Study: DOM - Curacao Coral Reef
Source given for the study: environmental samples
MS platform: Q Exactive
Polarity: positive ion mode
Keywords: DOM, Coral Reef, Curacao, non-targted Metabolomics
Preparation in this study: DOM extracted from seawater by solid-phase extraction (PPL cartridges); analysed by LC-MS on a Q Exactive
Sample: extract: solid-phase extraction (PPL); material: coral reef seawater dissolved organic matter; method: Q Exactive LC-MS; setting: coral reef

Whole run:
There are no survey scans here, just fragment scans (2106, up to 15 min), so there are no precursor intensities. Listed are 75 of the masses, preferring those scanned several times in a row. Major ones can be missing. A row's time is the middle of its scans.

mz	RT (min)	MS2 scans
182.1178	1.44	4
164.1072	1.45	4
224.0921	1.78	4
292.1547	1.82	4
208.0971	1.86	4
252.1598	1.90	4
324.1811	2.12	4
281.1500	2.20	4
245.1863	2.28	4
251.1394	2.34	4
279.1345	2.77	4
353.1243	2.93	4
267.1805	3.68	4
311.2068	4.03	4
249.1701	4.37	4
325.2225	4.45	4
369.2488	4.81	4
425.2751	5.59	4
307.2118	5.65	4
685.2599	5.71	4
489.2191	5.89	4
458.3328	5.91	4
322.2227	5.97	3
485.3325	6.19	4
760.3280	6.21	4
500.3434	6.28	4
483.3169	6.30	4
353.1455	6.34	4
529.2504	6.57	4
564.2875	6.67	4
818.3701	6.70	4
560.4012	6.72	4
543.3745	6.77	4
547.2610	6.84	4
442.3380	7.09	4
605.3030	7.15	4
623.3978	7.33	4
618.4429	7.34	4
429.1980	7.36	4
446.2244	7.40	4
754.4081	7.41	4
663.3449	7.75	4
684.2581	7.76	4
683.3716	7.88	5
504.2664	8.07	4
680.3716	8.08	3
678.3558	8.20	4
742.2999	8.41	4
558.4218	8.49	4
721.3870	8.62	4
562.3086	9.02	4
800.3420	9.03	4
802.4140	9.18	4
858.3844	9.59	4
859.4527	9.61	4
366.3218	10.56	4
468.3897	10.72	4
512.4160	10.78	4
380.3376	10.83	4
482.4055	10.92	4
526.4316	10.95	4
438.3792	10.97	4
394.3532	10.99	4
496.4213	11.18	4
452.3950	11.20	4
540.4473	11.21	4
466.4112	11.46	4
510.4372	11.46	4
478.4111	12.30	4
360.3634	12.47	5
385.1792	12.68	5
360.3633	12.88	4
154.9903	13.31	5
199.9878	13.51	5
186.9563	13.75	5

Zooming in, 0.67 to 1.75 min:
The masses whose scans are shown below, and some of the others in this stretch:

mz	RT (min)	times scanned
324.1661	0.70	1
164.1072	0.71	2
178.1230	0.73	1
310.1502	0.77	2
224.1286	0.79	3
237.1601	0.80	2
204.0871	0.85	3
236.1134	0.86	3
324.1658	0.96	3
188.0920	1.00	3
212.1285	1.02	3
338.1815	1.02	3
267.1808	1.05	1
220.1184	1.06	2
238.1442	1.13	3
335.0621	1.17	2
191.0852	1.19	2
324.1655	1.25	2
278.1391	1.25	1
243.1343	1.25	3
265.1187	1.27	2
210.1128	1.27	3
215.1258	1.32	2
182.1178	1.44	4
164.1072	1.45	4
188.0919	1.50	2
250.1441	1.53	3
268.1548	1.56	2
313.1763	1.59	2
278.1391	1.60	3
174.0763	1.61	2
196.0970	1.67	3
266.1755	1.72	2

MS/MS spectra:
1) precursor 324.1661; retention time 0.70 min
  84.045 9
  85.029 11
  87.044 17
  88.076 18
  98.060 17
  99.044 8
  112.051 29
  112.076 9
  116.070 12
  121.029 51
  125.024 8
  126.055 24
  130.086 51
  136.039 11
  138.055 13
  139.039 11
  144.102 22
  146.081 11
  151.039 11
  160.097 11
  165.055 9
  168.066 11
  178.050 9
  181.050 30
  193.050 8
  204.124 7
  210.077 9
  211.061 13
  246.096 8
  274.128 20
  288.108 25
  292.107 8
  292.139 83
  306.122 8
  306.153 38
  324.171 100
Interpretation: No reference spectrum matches. Formula: undetermined. Losses from the precursor: CH4O to 292.139, C6H12O6 to 144.102. Fragments with one fitting formula: 160.097 C7H14NO3+, 146.081 C6H12NO3+, 144.102 C7H14NO2+, 130.086 C6H12NO2+, 116.070 C5H10NO2+, 112.076 C6H10NO+, 112.051 C4H6N3O+, 99.044 C5H7O2+, 98.060 C5H8NO+, 88.076 C4H10NO+, 87.044 C4H7O2+, 85.029 C4H5O2+, 84.045 C4H6NO+.

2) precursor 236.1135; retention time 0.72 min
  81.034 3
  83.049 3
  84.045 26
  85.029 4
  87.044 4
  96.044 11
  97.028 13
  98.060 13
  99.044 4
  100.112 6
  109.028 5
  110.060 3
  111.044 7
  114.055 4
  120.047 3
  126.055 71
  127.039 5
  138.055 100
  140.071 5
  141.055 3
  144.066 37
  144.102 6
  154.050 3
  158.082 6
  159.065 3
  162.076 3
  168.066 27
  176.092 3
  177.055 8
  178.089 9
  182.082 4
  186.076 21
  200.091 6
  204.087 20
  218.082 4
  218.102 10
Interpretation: Likely Methyl 2-acetamido-2-deoxy-glucopyranoside, COC1OC(CO)C(O)C(O)C1NC(C)=O or a close isomer (C9H17NO6, [M+H]+). Likely class: Organooxygen compounds.
Peak assignments: m/z 84.045 C4H6NO+ | m/z 87.044 C4H7O2+ | m/z 96.044 C5H6NO+ | m/z 97.028 C5H5O2+ | m/z 98.060 C5H8NO+ | m/z 99.044 C5H7O2+ | m/z 100.112 C6H14N+ | m/z 109.028 C6H5O2+ | m/z 111.044 C6H7O2+ | m/z 114.055 C5H8NO2+ | m/z 126.055 C6H8NO2+ | m/z 127.039 C6H7O3+ | m/z 138.055 C7H8NO2+ | m/z 140.071 C7H10NO2+ | m/z 144.066 C6H10NO3+ | m/z 144.102 C7H14NO2+ | m/z 158.082 C7H12NO3+ | m/z 168.066 C8H10NO3+ | m/z 182.082 C9H12NO3+ | m/z 186.076 C8H12NO4+ | m/z 200.091 C9H14NO4+ | m/z 204.087 C8H14NO5+ | m/z 218.102 C9H16NO5+

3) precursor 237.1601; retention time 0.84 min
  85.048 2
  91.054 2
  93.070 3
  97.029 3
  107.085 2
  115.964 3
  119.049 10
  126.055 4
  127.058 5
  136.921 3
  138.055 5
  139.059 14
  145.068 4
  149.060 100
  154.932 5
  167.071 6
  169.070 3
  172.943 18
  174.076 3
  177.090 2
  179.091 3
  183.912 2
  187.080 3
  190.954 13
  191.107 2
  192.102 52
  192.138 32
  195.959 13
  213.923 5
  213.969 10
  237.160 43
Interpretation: Likely formula C13H20N2O2 ([M+H]+, ion C13H21N2O2+). Likely class: Benzene and substituted derivatives.
Structure candidates for C13H20N2O2 [M+H]+, most likely first: 3,5-bis[(dimethylamino)methyl]-4-hydroxybenzaldehyde, CN(C)Cc1cc(C=O)cc(CN(C)C)c1O 0.24 | 3,5-bis[(dimethylamino)methyl]benzoic acid, CN(C)Cc1cc(CN(C)C)cc(C(=O)O)c1 0.06 | none of these 0.70
Peak assignments: m/z 119.049 C8H7O+ | m/z 138.055 C7H8NO2+ | m/z 149.060 C9H9O2+ | m/z 192.102 C11H14NO2+ | m/z 192.138 C12H18NO+ | m/z 237.160 C13H21N2O2+ precursor

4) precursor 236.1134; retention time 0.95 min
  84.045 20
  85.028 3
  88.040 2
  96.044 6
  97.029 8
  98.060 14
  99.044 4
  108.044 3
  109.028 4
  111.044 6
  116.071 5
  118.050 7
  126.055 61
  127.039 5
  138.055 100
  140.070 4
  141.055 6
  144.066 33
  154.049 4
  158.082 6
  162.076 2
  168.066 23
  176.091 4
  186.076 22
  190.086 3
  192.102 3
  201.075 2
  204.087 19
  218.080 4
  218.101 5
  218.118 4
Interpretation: Likely Methyl 2-acetamido-2-deoxy-glucopyranoside, COC1OC(CO)C(O)C(O)C1NC(C)=O or a close isomer (C9H17NO6, [M+H]+). Likely class: Organooxygen compounds.
Peak assignments: m/z 84.045 C4H6NO+ | m/z 96.044 C5H6NO+ | m/z 97.029 C5H5O2+ | m/z 98.060 C5H8NO+ | m/z 109.028 C6H5O2+ | m/z 111.044 C6H7O2+ | m/z 116.071 C5H10NO2+ | m/z 118.050 C4H8NO3+ | m/z 126.055 C6H8NO2+ | m/z 127.039 C6H7O3+ | m/z 138.055 C7H8NO2+ | m/z 140.070 C7H10NO2+ | m/z 141.055 C7H9O3+ | m/z 144.066 C6H10NO3+ | m/z 154.049 C7H8NO3+ | m/z 158.082 C7H12NO3+ | m/z 168.066 C8H10NO3+ | m/z 176.091 C7H14NO4+ | m/z 186.076 C8H12NO4+ | m/z 204.087 C8H14NO5+

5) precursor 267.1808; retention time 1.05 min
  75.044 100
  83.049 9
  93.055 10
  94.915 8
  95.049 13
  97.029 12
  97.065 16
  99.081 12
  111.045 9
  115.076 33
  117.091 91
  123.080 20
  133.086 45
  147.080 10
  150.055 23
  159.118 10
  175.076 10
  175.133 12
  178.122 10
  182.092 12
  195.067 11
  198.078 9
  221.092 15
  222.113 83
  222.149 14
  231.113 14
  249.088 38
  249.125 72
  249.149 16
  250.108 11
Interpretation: Ion formula probably C12H27O6+.
Structure candidates for C12H26O6 [M+H]+, most likely first: CC(CO)OCC(C)OCC(C)OCC(O)CO 0.16 | 3-[2-[2-(2-hydroxypropoxy)propoxy]propoxy]propane-1,2-diol, CC(O)COC(C)COC(C)COCC(O)CO 0.14 | none of these 0.70
Peak assignments: m/z 75.044 C3H7O2+ | m/z 83.049 C5H7O+ | m/z 93.055 C3H9O3+ | m/z 95.049 C6H7O+ | m/z 97.029 C5H5O2+ | m/z 97.065 C6H9O+ | m/z 99.081 C6H11O+ | m/z 111.045 C6H7O2+ | m/z 115.076 C6H11O2+ | m/z 117.091 C6H13O2+ | m/z 123.080 C8H11O+ | m/z 133.086 C6H13O3+ | m/z 175.133 C9H19O3+

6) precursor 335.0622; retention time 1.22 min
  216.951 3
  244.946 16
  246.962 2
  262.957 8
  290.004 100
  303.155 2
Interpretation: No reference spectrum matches. Ranked ion formulas (unconfirmed): C16H16ClN2O2S+, score 0.33; C9H17N2NaO8P+, score 0.10. Losses from the precursor: C2H7N to 290.004.

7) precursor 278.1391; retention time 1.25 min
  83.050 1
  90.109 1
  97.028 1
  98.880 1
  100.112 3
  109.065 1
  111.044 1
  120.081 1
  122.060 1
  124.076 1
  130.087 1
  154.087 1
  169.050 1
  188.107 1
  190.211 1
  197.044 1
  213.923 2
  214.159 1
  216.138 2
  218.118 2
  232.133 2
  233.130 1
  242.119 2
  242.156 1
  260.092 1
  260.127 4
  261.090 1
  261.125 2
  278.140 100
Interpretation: Composition C15H20NO4+; not identified further.
Peak assignments: m/z 83.050 C5H7O+ | m/z 97.028 C5H5O2+ | m/z 100.112 C6H14N+ | m/z 109.065 C7H9O+ | m/z 111.044 C6H7O2+ | m/z 120.081 C8H10N+ | m/z 122.060 C7H8NO+ | m/z 124.076 C7H10NO+ | m/z 130.087 C6H12NO2+ | m/z 154.087 C8H12NO2+ | m/z 169.050 C8H9O4+ | m/z 188.107 C12H14NO+ | m/z 216.138 C14H18NO+ | m/z 218.118 C13H16NO2+ | m/z 232.133 C14H18NO2+ | m/z 242.119 C15H16NO2+ | m/z 278.140 C15H20NO4+ precursor

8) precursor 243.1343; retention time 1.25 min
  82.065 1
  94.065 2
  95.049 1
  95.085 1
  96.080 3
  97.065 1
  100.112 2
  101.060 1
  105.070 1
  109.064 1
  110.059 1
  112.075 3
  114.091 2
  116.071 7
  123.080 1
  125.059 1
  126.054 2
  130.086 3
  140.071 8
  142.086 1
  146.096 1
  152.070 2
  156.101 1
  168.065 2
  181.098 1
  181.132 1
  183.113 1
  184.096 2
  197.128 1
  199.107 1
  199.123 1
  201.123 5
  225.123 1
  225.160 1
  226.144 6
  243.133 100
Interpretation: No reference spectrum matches. Formula: undetermined. Losses from the precursor: H2O to 225.123, C2H2O to 201.123, C3H9NO2 to 152.070, C5H7NO3 to 114.091. Fragments with one fitting formula: 140.071 C7H10NO2+, 130.086 C6H12NO2+, 116.071 C5H10NO2+, 105.070 C8H9+, 101.060 C5H9O2+, 100.112 C6H14N+, 97.065 C6H9O+, 96.080 C6H10N+, 95.085 C7H11+, 95.049 C6H7O+, 94.065 C6H8N+, 82.065 C5H8N+.

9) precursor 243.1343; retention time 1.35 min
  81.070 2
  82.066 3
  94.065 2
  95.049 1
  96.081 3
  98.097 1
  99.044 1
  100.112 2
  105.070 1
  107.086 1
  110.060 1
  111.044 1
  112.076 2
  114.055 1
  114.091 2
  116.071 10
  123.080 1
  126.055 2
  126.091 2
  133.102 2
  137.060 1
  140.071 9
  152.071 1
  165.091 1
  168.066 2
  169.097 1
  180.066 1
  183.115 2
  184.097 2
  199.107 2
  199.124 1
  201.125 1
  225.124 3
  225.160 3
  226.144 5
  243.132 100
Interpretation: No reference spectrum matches. Formula: undetermined. Losses from the precursor: H2O to 225.124, C3H9NO2 to 152.071, C5H7NO3 to 114.091. Fragments with one fitting formula: 168.066 C8H10NO3+, 152.071 C8H10NO2+, 140.071 C7H10NO2+, 133.102 C10H13+, 126.055 C6H8NO2+, 123.080 C8H11O+, 116.071 C5H10NO2+, 114.091 C6H12NO+, 114.055 C5H8NO2+, 112.076 C6H10NO+, 111.044 C6H7O2+, 110.060 C6H8NO+, 107.086 C8H11+, 105.070 C8H9+, 100.112 C6H14N+, 98.097 C6H12N+, 96.081 C6H10N+, 95.049 C6H7O+, 94.065 C6H8N+, 82.066 C5H8N+, 81.070 C6H9+.

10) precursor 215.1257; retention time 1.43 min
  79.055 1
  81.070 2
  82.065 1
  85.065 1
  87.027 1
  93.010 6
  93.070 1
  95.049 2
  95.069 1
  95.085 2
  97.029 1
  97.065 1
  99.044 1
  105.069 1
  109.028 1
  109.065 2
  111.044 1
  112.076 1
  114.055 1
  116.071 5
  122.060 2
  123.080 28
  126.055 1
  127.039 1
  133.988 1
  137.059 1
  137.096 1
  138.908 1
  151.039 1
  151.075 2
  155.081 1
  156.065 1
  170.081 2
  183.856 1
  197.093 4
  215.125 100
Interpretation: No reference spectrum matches. Formula: undetermined. Fragments with one fitting formula: 95.085 C7H11+.

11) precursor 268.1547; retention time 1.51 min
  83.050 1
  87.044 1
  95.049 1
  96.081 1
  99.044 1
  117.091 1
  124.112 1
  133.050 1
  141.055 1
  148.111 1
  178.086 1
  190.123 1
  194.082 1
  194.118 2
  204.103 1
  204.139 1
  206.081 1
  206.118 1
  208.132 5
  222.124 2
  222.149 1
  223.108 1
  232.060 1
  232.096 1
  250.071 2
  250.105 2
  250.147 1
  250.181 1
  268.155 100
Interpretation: Ion formula probably C14H22NO4+.

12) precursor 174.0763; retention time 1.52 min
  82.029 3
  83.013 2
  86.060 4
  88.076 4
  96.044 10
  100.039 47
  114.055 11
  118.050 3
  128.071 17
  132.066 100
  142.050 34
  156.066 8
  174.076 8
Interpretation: Likely formula C7H11NO4 ([M+H]+, ion C7H12NO4+).
Peak assignments: m/z 86.060 C4H8NO+ | m/z 96.044 C5H6NO+ | m/z 100.039 C4H6NO2+ | m/z 114.055 C5H8NO2+ | m/z 128.071 C6H10NO2+ | m/z 132.066 C5H10NO3+ | m/z 142.050 C6H8NO3+ | m/z 156.066 C7H10NO3+ | m/z 174.076 C7H12NO4+ precursor

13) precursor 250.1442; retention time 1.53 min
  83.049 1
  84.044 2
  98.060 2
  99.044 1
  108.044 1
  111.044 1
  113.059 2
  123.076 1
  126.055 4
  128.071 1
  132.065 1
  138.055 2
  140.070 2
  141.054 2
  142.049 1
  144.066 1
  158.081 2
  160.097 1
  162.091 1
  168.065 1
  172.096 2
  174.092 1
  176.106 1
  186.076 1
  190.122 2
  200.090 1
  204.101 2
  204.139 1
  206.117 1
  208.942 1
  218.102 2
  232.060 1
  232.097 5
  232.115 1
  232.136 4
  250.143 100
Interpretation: Composition C14H20NO3+; not identified further.
Peak assignments: m/z 83.049 C5H7O+ | m/z 84.044 C4H6NO+ | m/z 98.060 C5H8NO+ | m/z 99.044 C5H7O2+ | m/z 108.044 C6H6NO+ | m/z 111.044 C6H7O2+ | m/z 113.059 C6H9O2+ | m/z 126.055 C6H8NO2+ | m/z 128.071 C6H10NO2+ | m/z 132.065 C5H10NO3+ | m/z 138.055 C7H8NO2+ | m/z 140.070 C7H10NO2+ | m/z 141.054 C7H9O3+ | m/z 142.049 C6H8NO3+ | m/z 144.066 C6H10NO3+ | m/z 158.081 C7H12NO3+ | m/z 160.097 C7H14NO3+ | m/z 162.091 C10H12NO+ | m/z 168.065 C8H10NO3+ | m/z 172.096 C8H14NO3+ | m/z 174.092 C11H12NO+ | m/z 176.106 C11H14NO+ | m/z 190.122 C12H16NO+ | m/z 204.101 C12H14NO2+ | m/z 204.139 C13H18NO+ | m/z 206.117 C12H16NO2+ | m/z 250.143 C14H20NO3+ precursor

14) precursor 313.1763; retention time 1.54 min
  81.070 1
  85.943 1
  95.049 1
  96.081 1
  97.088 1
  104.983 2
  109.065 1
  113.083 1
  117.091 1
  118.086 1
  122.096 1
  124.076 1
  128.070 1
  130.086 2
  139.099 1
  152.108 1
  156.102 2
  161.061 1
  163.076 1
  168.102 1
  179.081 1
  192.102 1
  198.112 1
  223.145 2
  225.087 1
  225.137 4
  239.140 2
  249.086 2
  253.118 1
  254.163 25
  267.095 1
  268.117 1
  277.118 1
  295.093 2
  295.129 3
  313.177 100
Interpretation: Ion formula probably C15H25N2O5+.
Peak assignments: m/z 104.983 C2HO5+ | m/z 124.076 C7H10NO+ | m/z 130.086 C6H12NO2+ | m/z 156.102 C8H14NO2+ | m/z 168.102 C9H14NO2+ | m/z 179.081 C9H11N2O2+ | m/z 192.102 C11H14NO2+ | m/z 223.145 C12H19N2O2+ | m/z 239.140 C12H19N2O3+ | m/z 253.118 C12H17N2O4+ | m/z 254.163 C13H22N2O3+• | m/z 313.177 C15H25N2O5+ precursor

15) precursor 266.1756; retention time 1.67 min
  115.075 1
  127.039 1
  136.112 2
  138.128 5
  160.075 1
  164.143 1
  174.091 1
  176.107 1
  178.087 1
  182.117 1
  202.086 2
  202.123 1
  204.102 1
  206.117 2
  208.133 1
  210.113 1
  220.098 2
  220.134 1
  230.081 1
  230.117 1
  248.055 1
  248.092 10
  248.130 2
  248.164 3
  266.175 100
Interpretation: Composition C15H24NO3+; not identified further. A better scan would help confirm this.
Peak assignments: m/z 115.075 C6H11O2+ | m/z 127.039 C6H7O3+ | m/z 136.112 C9H14N+ | m/z 138.128 C9H16N+ | m/z 164.143 C11H18N+ | m/z 176.107 C11H14NO+ | m/z 178.087 C10H12NO2+ | m/z 182.117 C10H16NO2+ | m/z 202.123 C13H16NO+ | m/z 204.102 C12H14NO2+ | m/z 206.117 C12H16NO2+ | m/z 208.133 C12H18NO2+ | m/z 210.113 C11H16NO3+ | m/z 220.134 C13H18NO2+ | m/z 248.164 C15H22NO2+ | m/z 266.175 C15H24NO3+ precursor

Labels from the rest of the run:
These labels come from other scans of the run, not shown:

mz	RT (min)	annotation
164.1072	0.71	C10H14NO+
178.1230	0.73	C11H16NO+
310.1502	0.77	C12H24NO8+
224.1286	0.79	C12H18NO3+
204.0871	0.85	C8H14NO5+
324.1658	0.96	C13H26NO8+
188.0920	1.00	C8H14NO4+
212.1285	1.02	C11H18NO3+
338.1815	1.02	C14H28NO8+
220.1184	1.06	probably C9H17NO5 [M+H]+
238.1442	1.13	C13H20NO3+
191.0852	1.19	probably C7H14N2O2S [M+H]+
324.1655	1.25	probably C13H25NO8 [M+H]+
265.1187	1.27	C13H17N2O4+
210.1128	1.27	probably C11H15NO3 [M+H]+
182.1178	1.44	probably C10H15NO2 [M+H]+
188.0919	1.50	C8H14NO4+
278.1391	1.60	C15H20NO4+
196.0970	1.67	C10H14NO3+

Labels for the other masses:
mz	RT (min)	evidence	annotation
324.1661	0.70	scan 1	unknown
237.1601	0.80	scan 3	probably C13H20N2O2 [M+H]+
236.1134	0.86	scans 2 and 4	likely Methyl 2-acetamido-2-deoxy-glucopyranoside or an isomer, C9H17NO6 [M+H]+
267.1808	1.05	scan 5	tentatively C12H27O6+
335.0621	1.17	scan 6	unknown
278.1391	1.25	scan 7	C15H20NO4+
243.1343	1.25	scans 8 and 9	unknown
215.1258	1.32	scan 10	unknown
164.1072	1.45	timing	probably [M+H-H2O]+ of the molecule that gives 182.1178 (C10H15NO2)
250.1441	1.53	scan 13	C14H20NO3+
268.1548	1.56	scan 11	tentatively C14H22NO4+
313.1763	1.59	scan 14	tentatively C15H25N2O5+
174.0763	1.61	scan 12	probably C7H11NO4 [M+H]+
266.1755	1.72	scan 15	probably C15H24NO3+

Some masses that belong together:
- At 1.44 min, 2 masses probably come from one molecule, C10H15NO2: 182.1178 [M+H]+ and 164.1072 [M+H-H2O]+.